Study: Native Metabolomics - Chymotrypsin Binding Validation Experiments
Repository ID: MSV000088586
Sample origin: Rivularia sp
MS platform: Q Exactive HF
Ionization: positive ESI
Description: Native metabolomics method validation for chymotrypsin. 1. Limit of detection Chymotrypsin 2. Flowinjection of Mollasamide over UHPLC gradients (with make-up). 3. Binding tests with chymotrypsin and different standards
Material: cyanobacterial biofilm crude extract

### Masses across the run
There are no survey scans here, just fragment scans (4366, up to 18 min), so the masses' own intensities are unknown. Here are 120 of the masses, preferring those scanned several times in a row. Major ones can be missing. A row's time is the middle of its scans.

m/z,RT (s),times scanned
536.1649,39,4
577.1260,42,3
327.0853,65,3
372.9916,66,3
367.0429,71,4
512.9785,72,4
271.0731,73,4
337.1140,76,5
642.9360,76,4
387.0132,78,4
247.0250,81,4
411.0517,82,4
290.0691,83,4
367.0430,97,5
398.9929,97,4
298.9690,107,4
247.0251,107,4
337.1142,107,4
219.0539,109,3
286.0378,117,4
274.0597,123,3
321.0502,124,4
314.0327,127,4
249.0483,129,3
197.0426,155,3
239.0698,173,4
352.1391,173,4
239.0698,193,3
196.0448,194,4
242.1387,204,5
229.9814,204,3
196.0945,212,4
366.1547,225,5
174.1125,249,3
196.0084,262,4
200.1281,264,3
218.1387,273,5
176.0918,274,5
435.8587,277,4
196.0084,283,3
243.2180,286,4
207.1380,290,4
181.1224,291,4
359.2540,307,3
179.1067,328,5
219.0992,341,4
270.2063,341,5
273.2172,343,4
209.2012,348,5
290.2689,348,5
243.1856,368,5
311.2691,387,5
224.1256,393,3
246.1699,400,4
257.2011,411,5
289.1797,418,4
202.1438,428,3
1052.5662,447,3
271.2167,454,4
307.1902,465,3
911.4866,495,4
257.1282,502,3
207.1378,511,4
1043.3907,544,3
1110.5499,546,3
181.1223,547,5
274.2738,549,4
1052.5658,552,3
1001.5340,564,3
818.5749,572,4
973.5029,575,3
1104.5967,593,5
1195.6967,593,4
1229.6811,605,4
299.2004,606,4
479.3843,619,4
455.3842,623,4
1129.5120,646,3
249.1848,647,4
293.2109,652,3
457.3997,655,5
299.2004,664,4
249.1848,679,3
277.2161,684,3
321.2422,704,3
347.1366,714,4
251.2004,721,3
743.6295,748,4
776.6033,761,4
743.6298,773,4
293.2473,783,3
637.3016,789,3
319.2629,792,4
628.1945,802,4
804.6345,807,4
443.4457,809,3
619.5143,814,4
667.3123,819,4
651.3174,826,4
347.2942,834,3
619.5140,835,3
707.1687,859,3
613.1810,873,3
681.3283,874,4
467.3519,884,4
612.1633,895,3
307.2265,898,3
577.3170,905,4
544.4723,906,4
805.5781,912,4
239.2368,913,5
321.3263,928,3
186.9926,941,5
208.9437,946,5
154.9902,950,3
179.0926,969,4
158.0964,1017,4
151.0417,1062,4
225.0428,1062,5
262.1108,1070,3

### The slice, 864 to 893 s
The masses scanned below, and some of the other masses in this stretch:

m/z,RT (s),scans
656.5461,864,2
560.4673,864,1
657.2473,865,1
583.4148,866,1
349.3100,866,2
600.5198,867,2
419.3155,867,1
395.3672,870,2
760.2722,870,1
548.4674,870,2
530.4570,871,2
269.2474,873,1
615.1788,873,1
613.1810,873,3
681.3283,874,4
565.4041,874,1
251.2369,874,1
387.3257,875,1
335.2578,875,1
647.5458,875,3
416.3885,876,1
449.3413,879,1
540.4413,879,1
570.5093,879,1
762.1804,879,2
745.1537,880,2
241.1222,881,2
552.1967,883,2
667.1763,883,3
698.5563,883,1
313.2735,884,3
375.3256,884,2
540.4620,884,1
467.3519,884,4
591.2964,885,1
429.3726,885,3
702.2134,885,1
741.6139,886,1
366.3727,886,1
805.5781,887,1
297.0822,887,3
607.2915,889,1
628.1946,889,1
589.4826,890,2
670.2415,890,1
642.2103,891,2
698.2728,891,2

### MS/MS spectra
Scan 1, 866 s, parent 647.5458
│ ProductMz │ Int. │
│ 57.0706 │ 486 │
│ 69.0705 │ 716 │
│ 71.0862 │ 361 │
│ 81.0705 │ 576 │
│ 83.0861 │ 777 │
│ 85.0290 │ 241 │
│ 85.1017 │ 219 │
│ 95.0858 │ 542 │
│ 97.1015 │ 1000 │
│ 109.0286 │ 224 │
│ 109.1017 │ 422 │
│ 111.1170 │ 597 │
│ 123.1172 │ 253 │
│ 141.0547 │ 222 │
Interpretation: By mass alone: 141.0547 C7H9O3+, 123.1172 C9H15+, 111.1170 C8H15+, 109.1017 C8H13+, 109.0286 C6H5O2+, 97.1015 C7H13+, 95.0858 C7H11+, 85.1017 C6H13+, 85.0290 C4H5O2+, 83.0861 C6H11+, 81.0705 C6H9+, 71.0862 C5H11+, 69.0705 C5H9+. No confident formula. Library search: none.

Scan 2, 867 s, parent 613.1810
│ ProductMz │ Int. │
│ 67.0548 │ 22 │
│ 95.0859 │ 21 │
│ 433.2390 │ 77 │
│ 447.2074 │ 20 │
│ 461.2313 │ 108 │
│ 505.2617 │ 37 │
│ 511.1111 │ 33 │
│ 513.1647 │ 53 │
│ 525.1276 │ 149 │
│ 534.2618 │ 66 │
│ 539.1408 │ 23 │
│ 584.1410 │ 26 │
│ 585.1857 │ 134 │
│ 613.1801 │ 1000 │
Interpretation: By mass alone: 95.0859 C7H11+, 67.0548 C5H7+. No confident formula. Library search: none.

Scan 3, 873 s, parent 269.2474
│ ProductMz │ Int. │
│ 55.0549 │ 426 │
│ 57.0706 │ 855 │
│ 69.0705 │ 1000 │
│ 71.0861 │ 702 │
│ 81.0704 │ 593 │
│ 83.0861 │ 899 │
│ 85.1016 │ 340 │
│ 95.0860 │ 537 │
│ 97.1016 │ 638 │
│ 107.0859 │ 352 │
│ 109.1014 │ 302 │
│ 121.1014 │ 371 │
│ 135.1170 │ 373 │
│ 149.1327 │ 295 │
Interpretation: Ion formula C17H33O2+; adduct and structure open. Estimated probability 1.00.
Peak assignments: 135.1170 C10H15+ | 121.1014 C9H13+ | 109.1014 C8H13+ | 107.0859 C8H11+ | 97.1016 C7H13+ | 95.0860 C7H11+ | 85.1016 C6H13+ | 83.0861 C6H11+ | 81.0704 C6H9+ | 71.0861 C5H11+ | 69.0705 C5H9+ | 57.0706 C4H9+ | 55.0549 C4H7+
Structure candidates for C17H34O3 [M+H-H2O]+, most likely first: methyl 7-hydroxyhexadecanoate, CCCCCCCCCC(O)CCCCCC(=O)OC 7% | methyl 10-hydroxyhexadecanoate, CCCCCCC(O)CCCCCCCCC(=O)OC 7% | methyl 8-hydroxyhexadecanoate, CCCCCCCCC(O)CCCCCCC(=O)OC 6% | methyl 6-hydroxyhexadecanoate, CCCCCCCCCCC(O)CCCCC(=O)OC 5% | methyl 9-hydroxyhexadecanoate, CCCCCCCC(O)CCCCCCCC(=O)OC 3% | something else 72%

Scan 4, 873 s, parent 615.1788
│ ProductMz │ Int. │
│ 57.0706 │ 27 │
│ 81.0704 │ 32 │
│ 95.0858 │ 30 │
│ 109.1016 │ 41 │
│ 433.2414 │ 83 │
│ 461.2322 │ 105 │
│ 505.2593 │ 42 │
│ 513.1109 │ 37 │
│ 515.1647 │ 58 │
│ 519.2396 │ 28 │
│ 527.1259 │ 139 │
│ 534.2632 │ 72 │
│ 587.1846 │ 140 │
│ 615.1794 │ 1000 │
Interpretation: Mass differences fit CO to 587.1846. By mass alone: 109.1016 C8H13+, 95.0858 C7H11+, 81.0704 C6H9+. No confident formula. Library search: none.

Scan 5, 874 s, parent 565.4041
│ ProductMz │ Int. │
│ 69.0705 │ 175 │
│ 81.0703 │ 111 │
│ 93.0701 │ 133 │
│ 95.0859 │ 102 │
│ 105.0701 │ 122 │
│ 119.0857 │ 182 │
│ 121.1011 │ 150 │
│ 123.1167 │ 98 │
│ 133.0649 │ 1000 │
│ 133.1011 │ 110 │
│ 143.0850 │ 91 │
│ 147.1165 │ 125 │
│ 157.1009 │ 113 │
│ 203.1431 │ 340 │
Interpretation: [M+H]+ of C40H52O2, probably Canthaxanthin (Euglenanone), CC(C=CC=C(C)C=CC1=C(C)C(=O)CCC1(C)C)=CC=CC=C(C)C=CC=C(C)C=CC1=C(C)C(=O)CCC1(C)C. Estimated probability 0.71. Likely class: Prenol lipids.
Peak assignments: 203.1431 C14H19O+ | 157.1009 C12H13+ | 147.1165 C11H15+ | 143.0850 C11H11+ | 133.1011 C10H13+ | 133.0649 C9H9O+ | 123.1167 C9H15+ | 121.1011 C9H13+ | 119.0857 C9H11+ | 105.0701 C8H9+ | 95.0859 C7H11+ | 93.0701 C7H9+ | 81.0703 C6H9+ | 69.0705 C5H9+
Structure candidates for C40H52O2 [M+H]+, most likely first: Canthaxanthin (Euglenanone), CC(C=CC=C(C)C=CC1=C(C)C(=O)CCC1(C)C)=CC=CC=C(C)C=CC=C(C)C=CC1=C(C)C(=O)CCC1(C)C 71% | CC(C=CC=C(C)C=CC1=CC(=O)C(C)CC1(C)C)=CC=CC=C(C)C=CC=C(C)C=CC1=C(C)C(=O)CCC1(C)C 5% | CC(C=CC=C(C)C=CC1=C(C)C(=O)CCC1(C)C)=CC=CC=C(C)C=CC=C(C)C=CC1C=C(C)C(=O)CC1(C)C 3% | something else 21%

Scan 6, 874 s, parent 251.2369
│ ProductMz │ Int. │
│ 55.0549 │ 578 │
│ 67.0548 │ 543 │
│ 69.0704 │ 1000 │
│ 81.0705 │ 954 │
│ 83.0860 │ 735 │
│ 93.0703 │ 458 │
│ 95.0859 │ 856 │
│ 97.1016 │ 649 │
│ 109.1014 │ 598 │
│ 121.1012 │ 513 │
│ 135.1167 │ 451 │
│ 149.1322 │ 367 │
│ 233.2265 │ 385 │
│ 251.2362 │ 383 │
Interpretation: Ion formula C17H31O+; adduct and structure open. Estimated probability 1.00.
Peak assignments: 251.2362 precursor | 233.2265 C17H29+ | 149.1322 C11H17+ | 135.1167 C10H15+ | 121.1012 C9H13+ | 109.1014 C8H13+ | 97.1016 C7H13+ | 95.0859 C7H11+ | 93.0703 C7H9+ | 83.0860 C6H11+ | 81.0705 C6H9+ | 69.0704 C5H9+ | 67.0548 C5H7+ | 55.0549 C4H7+

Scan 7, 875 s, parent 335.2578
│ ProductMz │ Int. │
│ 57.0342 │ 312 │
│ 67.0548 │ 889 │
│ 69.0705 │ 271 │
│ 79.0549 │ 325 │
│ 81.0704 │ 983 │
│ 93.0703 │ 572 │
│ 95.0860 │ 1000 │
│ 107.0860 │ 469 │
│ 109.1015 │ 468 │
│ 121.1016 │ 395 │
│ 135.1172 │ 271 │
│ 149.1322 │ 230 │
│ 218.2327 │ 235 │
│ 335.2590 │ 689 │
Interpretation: A weak lead: MG 18:3, C21H36O4, [M+H-H2O]+. Estimated probability 0.68.
Peak assignments: 335.2590 precursor | 149.1322 C11H17+ | 135.1172 C10H15+ | 121.1016 C9H13+ | 109.1015 C8H13+ | 107.0860 C8H11+ | 95.0860 C7H11+ | 93.0703 C7H9+ | 81.0704 C6H9+ | 79.0549 C6H7+ | 69.0705 C5H9+ | 67.0548 C5H7+ | 57.0342 C3H5O+

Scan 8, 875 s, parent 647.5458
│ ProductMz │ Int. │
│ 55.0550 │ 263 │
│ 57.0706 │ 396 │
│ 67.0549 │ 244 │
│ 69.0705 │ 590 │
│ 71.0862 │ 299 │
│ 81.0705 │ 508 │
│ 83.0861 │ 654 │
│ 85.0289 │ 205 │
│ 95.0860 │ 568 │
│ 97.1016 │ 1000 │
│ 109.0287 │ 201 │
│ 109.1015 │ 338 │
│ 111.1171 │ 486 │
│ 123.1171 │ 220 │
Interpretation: Ranked ion formulas (unconfirmed): C37H75O8+, score 0.62. Top candidate: [M+H]+ of C37H74O8. Under C37H75O8+: peaks explained: 123.1171 C9H15+, 111.1171 C8H15+, 109.1015 C8H13+, 109.0287 C6H5O2+, 97.1016 C7H13+, 95.0860 C7H11+, 85.0289 C4H5O2+, 83.0861 C6H11+, 81.0705 C6H9+, 71.0862 C5H11+, 69.0705 C5H9+, 67.0549 C5H7+, 57.0706 C4H9+, 55.0550 C4H7+. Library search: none.

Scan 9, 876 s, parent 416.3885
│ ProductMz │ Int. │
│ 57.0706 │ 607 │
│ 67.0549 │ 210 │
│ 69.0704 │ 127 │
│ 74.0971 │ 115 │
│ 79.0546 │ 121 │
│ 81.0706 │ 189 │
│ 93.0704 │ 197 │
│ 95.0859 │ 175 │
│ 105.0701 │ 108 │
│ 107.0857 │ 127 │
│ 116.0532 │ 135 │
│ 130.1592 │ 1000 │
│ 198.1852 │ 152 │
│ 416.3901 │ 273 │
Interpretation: Likely formula C28H49NO ([M+H]+, ion C28H50NO+). Estimated probability 0.82.
Peak assignments: 416.3901 precursor | 198.1852 C12H24NO+ | 130.1592 C8H20N+ | 107.0857 C8H11+ | 105.0701 C8H9+ | 95.0859 C7H11+ | 93.0704 C7H9+ | 81.0706 C6H9+ | 79.0546 C6H7+ | 74.0971 C4H12N+ | 69.0704 C5H9+ | 67.0549 C5H7+ | 57.0706 C4H9+
Structure candidates for C28H49NO [M+H]+, most likely first: CCCCCC=CCC=CCC=CCC=CCCCC(=O)N(CCCC)CCCC (in silico) 9% | CCCCCC=CCC=CCC=CCC=CCCCC(=O)NCCCCCCCC (in silico) 8% | something else 83%

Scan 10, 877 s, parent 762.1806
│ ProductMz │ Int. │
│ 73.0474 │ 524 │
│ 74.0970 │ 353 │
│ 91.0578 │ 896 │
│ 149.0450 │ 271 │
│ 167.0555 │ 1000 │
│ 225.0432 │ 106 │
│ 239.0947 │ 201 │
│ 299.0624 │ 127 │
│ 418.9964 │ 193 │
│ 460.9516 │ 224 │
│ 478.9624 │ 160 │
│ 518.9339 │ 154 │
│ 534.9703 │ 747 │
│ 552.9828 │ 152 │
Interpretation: By mass alone: 149.0450 C5H9O5+, 74.0970 C4H12N+. No confident formula. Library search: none.

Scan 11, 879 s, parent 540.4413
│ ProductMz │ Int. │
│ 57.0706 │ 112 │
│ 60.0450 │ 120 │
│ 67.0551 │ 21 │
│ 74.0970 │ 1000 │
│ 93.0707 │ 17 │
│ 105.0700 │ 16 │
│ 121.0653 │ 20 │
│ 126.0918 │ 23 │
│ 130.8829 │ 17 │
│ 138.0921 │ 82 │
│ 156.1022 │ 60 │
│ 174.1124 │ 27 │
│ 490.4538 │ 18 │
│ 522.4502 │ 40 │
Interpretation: Ranked ion formulas (unconfirmed): C35H58NO3+, score 0.74. Top candidate: [M+H]+ of C35H57NO3. Under C35H58NO3+: assigned product ions: 156.1022 C8H14NO2+, 138.0921 C8H12NO+, 74.0970 C4H12N+, 60.0450 C2H6NO+, 57.0706 C4H9+. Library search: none.

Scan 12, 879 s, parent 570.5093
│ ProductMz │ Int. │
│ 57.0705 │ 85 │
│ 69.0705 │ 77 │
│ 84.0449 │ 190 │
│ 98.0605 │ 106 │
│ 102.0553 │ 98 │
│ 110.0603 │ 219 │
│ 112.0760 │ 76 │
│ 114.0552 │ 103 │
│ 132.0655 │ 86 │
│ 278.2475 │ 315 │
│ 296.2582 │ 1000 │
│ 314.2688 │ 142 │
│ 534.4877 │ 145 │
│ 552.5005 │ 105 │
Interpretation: A weak lead: Cer 34:1;O4, C34H67NO5, [M+H]+. Estimated probability 0.80.
Peak assignments: 552.5005 C34H66NO4+ | 314.2688 C18H36NO3+ | 296.2582 C18H34NO2+ | 132.0655 C5H10NO3+ | 114.0552 C5H8NO2+ | 112.0760 C6H10NO+ | 110.0603 C6H8NO+ | 102.0553 C4H8NO2+ | 98.0605 C5H8NO+ | 84.0449 C4H6NO+ | 69.0705 C5H9+ | 57.0705 C4H9+

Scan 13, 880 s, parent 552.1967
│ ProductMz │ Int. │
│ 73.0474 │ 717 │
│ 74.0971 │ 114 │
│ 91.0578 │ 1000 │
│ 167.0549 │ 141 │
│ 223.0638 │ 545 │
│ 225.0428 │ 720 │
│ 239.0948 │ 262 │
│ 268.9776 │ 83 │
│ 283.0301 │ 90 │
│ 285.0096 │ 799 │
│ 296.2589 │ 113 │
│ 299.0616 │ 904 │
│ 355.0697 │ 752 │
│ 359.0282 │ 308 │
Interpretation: Likely siloxane background ion. Estimated probability 0.95.

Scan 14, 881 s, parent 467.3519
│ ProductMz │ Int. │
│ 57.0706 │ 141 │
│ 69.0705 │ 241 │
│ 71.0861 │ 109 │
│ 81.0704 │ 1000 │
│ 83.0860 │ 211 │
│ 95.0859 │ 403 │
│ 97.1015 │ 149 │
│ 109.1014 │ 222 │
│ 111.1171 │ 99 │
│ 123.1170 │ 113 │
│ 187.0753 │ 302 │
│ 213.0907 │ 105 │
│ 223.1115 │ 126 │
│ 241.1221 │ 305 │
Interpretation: Ion formula C31H47O3+; adduct and structure open. Estimated probability 0.98.
Peak assignments: 241.1221 C16H17O2+ | 223.1115 C16H15O+ | 213.0907 C14H13O2+ | 187.0753 C12H11O2+ | 123.1170 C9H15+ | 111.1171 C8H15+ | 109.1014 C8H13+ | 97.1015 C7H13+ | 95.0859 C7H11+ | 83.0860 C6H11+ | 81.0704 C6H9+ | 71.0861 C5H11+ | 69.0705 C5H9+ | 57.0706 C4H9+

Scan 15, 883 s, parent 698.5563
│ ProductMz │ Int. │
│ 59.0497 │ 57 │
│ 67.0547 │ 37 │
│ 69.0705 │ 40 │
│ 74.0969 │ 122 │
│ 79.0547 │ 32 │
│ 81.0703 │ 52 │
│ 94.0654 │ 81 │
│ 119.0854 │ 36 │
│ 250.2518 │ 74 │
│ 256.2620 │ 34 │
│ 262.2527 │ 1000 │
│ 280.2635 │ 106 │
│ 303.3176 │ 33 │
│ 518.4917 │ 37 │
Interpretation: Likely formula C40H75NO8 ([M+H]+, ion C40H76NO8+). Estimated probability 0.94.
Peak assignments: 280.2635 C18H34NO+ | 262.2527 C18H32N+ | 94.0654 C6H8N+ | 81.0703 C6H9+ | 74.0969 C4H12N+ | 69.0705 C5H9+ | 59.0497 C3H7O+

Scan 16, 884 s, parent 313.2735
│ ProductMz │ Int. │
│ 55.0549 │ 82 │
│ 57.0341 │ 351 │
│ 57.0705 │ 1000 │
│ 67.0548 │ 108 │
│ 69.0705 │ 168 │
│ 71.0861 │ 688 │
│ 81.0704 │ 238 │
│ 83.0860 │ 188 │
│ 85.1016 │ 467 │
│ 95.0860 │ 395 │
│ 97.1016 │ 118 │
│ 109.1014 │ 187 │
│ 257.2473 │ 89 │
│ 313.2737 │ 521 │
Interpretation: A weak lead: MG 16:0, C19H38O4, [M+H-H2O]+. Estimated probability 0.62.
Peak assignments: 313.2737 precursor | 257.2473 C16H33O2+ | 109.1014 C8H13+ | 97.1016 C7H13+ | 95.0860 C7H11+ | 85.1016 C6H13+ | 83.0860 C6H11+ | 81.0704 C6H9+ | 71.0861 C5H11+ | 69.0705 C5H9+ | 67.0548 C5H7+ | 57.0705 C4H9+ | 57.0341 C3H5O+ | 55.0549 C4H7+

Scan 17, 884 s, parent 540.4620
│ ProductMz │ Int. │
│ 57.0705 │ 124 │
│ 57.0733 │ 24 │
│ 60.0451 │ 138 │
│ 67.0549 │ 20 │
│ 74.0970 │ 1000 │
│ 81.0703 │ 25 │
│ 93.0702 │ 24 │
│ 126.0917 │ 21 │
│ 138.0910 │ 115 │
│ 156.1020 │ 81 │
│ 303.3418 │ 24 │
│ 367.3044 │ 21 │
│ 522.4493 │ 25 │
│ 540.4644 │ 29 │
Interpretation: Ranked ion formulas (unconfirmed): C32H62NO5+, score 0.94. Top candidate: [M+H]+ of C32H61NO5. Under C32H62NO5+: assigned ions: 156.1020 C8H14NO2+, 138.0910 C8H12NO+, 74.0970 C4H12N+, 60.0451 C2H6NO+, 57.0705 C4H9+. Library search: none.

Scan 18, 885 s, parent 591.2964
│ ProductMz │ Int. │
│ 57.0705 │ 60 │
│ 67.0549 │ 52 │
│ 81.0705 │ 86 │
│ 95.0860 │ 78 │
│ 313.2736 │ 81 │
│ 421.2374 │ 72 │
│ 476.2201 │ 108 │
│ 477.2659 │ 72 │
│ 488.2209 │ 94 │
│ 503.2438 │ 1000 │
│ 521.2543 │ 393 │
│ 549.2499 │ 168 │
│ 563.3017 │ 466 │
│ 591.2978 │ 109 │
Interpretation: Mass differences fit C3H6 to 549.2499. By mass alone: 95.0860 C7H11+, 81.0705 C6H9+, 57.0705 C4H9+. Ranked ion formulas (unconfirmed): C35H43O8+, score 0.15. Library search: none.

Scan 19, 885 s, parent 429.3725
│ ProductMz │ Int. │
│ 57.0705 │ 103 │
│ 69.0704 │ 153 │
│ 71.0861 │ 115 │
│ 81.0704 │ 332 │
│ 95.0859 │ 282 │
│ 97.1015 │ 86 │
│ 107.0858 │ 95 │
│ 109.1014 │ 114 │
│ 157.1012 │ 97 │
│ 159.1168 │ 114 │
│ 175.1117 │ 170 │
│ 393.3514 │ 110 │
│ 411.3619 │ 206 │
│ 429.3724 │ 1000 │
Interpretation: Likely formula C29H48O2 ([M+H]+, ion C29H49O2+). Estimated probability 0.98. Likely class: Steroids and steroid derivatives.
Peak assignments: 429.3724 precursor | 393.3514 C29H45+ | 175.1117 C12H15O+ | 159.1168 C12H15+ | 157.1012 C12H13+ | 109.1014 C8H13+ | 107.0858 C8H11+ | 97.1015 C7H13+ | 95.0859 C7H11+ | 81.0704 C6H9+ | 71.0861 C5H11+ | 69.0704 C5H9+ | 57.0705 C4H9+
Structure candidates for C29H48O2 [M+H]+, most likely first: CCC(CCC(C)C1CCC2C3C(=O)C=C4CC(O)CCC4(C)C3CCC12C)C(C)C 46% | Stigmastane-3,6-dione, CCC(CCC(C)C1CCC2C3CC(=O)C4CC(=O)CCC4(C)C3CCC12C)C(C)C 8% | CCC(CCC(C)C1CCC2C3C(C=O)=C4CC(O)CCC4(C)C3CCC12C)C(C)C 4% | CCC(CCC(C)C1CCC2C3C(=O)C(=O)C4CCCCC4(C)C3CCC12C)C(C)C 3% | something else 39%

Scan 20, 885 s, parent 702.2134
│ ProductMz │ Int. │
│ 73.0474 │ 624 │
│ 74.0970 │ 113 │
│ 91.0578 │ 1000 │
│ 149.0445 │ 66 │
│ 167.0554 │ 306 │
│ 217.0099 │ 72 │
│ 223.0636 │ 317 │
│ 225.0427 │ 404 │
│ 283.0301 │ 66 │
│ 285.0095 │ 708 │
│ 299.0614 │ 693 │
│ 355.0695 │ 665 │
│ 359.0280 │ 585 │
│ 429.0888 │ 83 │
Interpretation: Likely siloxane background ion. Estimated probability 0.95.

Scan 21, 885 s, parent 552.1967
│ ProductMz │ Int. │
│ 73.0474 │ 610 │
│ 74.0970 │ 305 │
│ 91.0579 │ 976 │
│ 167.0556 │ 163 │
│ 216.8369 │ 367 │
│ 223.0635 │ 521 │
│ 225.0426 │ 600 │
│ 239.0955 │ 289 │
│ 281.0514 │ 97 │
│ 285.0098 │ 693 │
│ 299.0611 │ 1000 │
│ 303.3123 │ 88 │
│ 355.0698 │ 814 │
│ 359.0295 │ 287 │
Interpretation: Likely siloxane background ion. Estimated probability 0.95.

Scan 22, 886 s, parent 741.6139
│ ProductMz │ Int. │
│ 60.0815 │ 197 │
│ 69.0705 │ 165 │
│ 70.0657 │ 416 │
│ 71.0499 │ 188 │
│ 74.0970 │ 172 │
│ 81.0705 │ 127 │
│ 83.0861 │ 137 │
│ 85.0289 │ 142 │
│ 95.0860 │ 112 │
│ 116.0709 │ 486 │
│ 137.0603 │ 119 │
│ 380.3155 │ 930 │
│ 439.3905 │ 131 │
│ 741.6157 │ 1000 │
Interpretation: By mass alone: 137.0603 C8H9O2+, 116.0709 C5H10NO2+, 95.0860 C7H11+, 85.0289 C4H5O2+, 83.0861 C6H11+, 81.0705 C6H9+, 74.0970 C4H12N+, 70.0657 C4H8N+. Possible markers: 85.0289 (the acylcarnitine marker), 70.0657 (proline immonium). No confident formula. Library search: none.

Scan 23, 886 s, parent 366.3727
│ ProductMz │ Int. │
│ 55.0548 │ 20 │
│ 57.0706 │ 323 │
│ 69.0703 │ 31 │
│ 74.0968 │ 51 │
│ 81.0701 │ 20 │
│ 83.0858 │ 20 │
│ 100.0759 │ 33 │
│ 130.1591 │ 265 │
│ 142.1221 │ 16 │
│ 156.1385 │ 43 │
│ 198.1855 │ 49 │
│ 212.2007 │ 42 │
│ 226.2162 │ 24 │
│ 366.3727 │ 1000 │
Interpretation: Likely formula C24H47NO ([M+H]+, ion C24H48NO+). Estimated probability 0.92.
Peak assignments: 366.3727 precursor | 226.2162 C14H28NO+ | 212.2007 C13H26NO+ | 198.1855 C12H24NO+ | 156.1385 C9H18NO+ | 142.1221 C8H16NO+ | 130.1591 C8H20N+ | 100.0759 C5H10NO+ | 83.0858 C6H11+ | 81.0701 C6H9+ | 74.0968 C4H12N+ | 69.0703 C5H9+ | 57.0706 C4H9+ | 55.0548 C4H7+
Structure candidates for C24H47NO [M+H]+, most likely first: CCCCCCC=CCCCCCCCC(=O)N(CCCC)CCCC (in silico) 18% | something else 82%

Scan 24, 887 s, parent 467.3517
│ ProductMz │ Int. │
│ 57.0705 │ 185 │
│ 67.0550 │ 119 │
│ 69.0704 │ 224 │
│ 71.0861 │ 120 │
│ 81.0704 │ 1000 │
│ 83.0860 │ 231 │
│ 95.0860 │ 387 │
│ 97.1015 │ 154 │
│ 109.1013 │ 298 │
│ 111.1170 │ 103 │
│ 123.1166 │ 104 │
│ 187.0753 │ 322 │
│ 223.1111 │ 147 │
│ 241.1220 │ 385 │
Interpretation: Likely formula C31H46O3 ([M+H]+, ion C31H47O3+). Estimated probability 0.76.
Peak assignments: 241.1220 C16H17O2+ | 187.0753 C12H11O2+ | 123.1166 C9H15+ | 111.1170 C8H15+ | 109.1013 C8H13+ | 97.1015 C7H13+ | 95.0860 C7H11+ | 83.0860 C6H11+ | 81.0704 C6H9+ | 71.0861 C5H11+ | 69.0704 C5H9+ | 67.0550 C5H7+ | 57.0705 C4H9+
Structure candidates for C31H46O3 [M+H]+, most likely first: Phytonadione epoxide, (E,2S,3R)-, CC(=CCC12OC1(C)C(=O)c1ccccc1C2=O)CCCC(C)CCCC(C)CCCC(C)C 18% | omega-hydroxyphylloquinone, CC(=CCC1=C(C)C(=O)c2ccccc2C1=O)CCCC(C)CCCC(C)CCCC(C)CO 9% | CC(=CCC1=C(C)C(=O)c2ccccc2C1=O)CC(O)CC(C)CCCC(C)CCCC(C)C 6% | something else 67%

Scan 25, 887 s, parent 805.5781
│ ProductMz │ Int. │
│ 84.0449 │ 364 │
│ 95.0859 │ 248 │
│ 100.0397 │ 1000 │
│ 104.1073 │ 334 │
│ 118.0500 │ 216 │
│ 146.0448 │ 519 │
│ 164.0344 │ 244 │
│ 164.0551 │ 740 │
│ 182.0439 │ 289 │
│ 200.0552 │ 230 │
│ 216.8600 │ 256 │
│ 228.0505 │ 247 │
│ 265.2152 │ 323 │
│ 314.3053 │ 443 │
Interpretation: By mass alone: 118.0500 C4H8NO3+, 104.1073 C5H14NO+, 100.0397 C4H6NO2+, 95.0859 C7H11+, 84.0449 C4H6NO+. Possible markers: 104.1073 (choline), 84.0449 (glutamate or glutamine fragment). No confident formula. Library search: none.

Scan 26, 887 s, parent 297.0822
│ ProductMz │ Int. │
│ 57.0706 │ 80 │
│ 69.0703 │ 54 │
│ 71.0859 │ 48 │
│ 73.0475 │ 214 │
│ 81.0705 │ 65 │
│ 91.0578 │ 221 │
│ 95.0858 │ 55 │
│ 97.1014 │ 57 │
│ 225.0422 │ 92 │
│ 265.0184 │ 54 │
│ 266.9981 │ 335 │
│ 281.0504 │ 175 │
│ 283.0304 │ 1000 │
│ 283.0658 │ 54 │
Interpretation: By mass alone: 95.0858 C7H11+, 81.0705 C6H9+, 69.0703 C5H9+. No confident formula. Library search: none.

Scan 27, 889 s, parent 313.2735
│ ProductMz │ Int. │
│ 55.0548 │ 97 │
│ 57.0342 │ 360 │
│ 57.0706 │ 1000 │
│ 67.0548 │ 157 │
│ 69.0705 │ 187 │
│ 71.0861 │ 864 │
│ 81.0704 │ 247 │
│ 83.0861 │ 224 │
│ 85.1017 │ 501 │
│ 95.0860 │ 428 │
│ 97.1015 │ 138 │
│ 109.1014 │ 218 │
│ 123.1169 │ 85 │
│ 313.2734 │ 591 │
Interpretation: A weak lead: MG 16:0, C19H38O4, [M+H-H2O]+. Estimated probability 0.62.
Peak assignments: 313.2734 precursor | 123.1169 C9H15+ | 109.1014 C8H13+ | 97.1015 C7H13+ | 95.0860 C7H11+ | 85.1017 C6H13+ | 83.0861 C6H11+ | 81.0704 C6H9+ | 71.0861 C5H11+ | 69.0705 C5H9+ | 67.0548 C5H7+ | 57.0706 C4H9+ | 57.0342 C3H5O+ | 55.0548 C4H7+

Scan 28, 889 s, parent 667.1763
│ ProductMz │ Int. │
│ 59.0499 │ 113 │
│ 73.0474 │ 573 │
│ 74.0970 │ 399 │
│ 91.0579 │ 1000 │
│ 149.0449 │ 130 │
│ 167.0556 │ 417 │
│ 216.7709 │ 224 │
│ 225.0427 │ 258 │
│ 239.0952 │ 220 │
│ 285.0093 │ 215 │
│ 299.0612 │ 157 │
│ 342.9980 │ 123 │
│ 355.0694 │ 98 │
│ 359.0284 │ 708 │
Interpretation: Likely siloxane background ion. Estimated probability 0.95.

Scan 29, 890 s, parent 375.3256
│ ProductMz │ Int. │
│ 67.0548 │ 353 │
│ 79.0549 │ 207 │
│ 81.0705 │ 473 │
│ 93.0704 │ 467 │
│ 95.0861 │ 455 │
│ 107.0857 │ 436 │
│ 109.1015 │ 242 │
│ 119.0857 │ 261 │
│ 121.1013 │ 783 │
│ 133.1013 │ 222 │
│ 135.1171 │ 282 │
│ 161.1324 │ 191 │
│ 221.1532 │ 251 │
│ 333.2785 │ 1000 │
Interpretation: Ion formula C25H43O2+; adduct and structure open. Estimated probability 1.00.
Peak assignments: 221.1532 C14H21O2+ | 161.1324 C12H17+ | 135.1171 C10H15+ | 133.1013 C10H13+ | 121.1013 C9H13+ | 119.0857 C9H11+ | 109.1015 C8H13+ | 107.0857 C8H11+ | 95.0861 C7H11+ | 93.0704 C7H9+ | 81.0705 C6H9+ | 79.0549 C6H7+ | 67.0548 C5H7+

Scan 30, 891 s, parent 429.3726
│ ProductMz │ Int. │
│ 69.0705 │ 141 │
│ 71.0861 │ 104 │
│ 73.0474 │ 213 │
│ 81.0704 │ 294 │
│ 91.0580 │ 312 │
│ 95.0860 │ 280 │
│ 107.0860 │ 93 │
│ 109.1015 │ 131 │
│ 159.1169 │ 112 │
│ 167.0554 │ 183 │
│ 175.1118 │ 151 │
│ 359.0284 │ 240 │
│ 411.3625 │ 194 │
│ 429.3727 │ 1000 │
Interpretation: Likely formula C29H48O2 ([M+H]+, ion C29H49O2+). Estimated probability 0.91.
Peak assignments: 429.3727 precursor | 411.3625 C29H47O+ | 175.1118 C12H15O+ | 159.1169 C12H15+ | 109.1015 C8H13+ | 107.0860 C8H11+ | 95.0860 C7H11+ | 81.0704 C6H9+ | 71.0861 C5H11+ | 69.0705 C5H9+
Structure candidates for C29H48O2 [M+H]+, most likely first: CCC(CCC(C)C1CCC2C3C(=O)C=C4CC(O)CCC4(C)C3CCC12C)C(C)C 35% | CCC(CCC(C)C1CCC2C3C(C=O)=C4CC(O)CCC4(C)C3CCC12C)C(C)C 6% | 1alpha-Hydroxyvitamin D5, C=C1C(=CC=C2CCCC3(C)C2CCC3C(C)CCC(CC)C(C)C)CC(O)CC1O 3% | Stigmastane-3,6-dione, CCC(CCC(C)C1CCC2C3CC(=O)C4CC(=O)CCC4(C)C3CCC12C)C(C)C 3% | something else 53%

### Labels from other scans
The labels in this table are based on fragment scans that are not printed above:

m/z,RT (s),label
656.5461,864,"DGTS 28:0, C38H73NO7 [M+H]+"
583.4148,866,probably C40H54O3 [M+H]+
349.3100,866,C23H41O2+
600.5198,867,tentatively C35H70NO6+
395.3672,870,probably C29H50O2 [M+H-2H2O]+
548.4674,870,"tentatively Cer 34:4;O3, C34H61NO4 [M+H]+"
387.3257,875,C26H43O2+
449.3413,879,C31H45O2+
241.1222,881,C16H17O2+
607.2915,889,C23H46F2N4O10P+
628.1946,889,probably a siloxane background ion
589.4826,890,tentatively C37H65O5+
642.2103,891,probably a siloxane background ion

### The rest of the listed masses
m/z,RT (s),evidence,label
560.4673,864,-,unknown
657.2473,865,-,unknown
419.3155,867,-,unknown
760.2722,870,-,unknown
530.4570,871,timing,probably [M+H-H2O]+ of the molecule that gives 548.4674 (tentatively Cer 34:4;O3)
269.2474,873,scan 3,C17H33O2+
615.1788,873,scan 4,unknown
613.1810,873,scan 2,unknown
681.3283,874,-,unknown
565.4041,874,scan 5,"likely Canthaxanthin (Euglenanone), C40H52O2 [M+H]+"
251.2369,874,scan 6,C17H31O+
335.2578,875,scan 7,"tentatively MG 18:3, C21H36O4 [M+H-H2O]+"
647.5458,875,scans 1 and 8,unknown
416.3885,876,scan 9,probably C28H49NO [M+H]+
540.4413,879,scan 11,unknown
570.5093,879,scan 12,"tentatively Cer 34:1;O4, C34H67NO5 [M+H]+"
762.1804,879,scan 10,unknown
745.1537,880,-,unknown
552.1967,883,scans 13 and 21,probably a siloxane background ion
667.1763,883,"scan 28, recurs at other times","probably a siloxane background ion (perhaps background, or a peak's tail)"
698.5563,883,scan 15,probably C40H75NO8 [M+H]+
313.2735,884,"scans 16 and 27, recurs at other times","tentatively MG 16:0, C19H38O4 [M+H-H2O]+ (perhaps background, or a peak's tail)"
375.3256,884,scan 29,C25H43O2+
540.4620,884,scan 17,unknown
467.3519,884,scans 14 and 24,probably C31H46O3 [M+H]+
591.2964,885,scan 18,unknown
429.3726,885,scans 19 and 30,probably C29H48O2 [M+H]+
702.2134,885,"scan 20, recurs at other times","probably a siloxane background ion (perhaps background, or a peak's tail)"
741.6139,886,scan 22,unknown
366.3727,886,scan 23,probably C24H47NO [M+H]+
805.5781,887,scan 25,unknown
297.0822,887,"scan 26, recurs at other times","unknown (perhaps background, or a peak's tail)"
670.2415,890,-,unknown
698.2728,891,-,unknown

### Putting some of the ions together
- At 870 s, 2 masses probably come from one molecule, tentatively Cer 34:4;O3 (C34H61NO4): 548.4674 [M+H]+ and 530.4570 [M+H-H2O]+.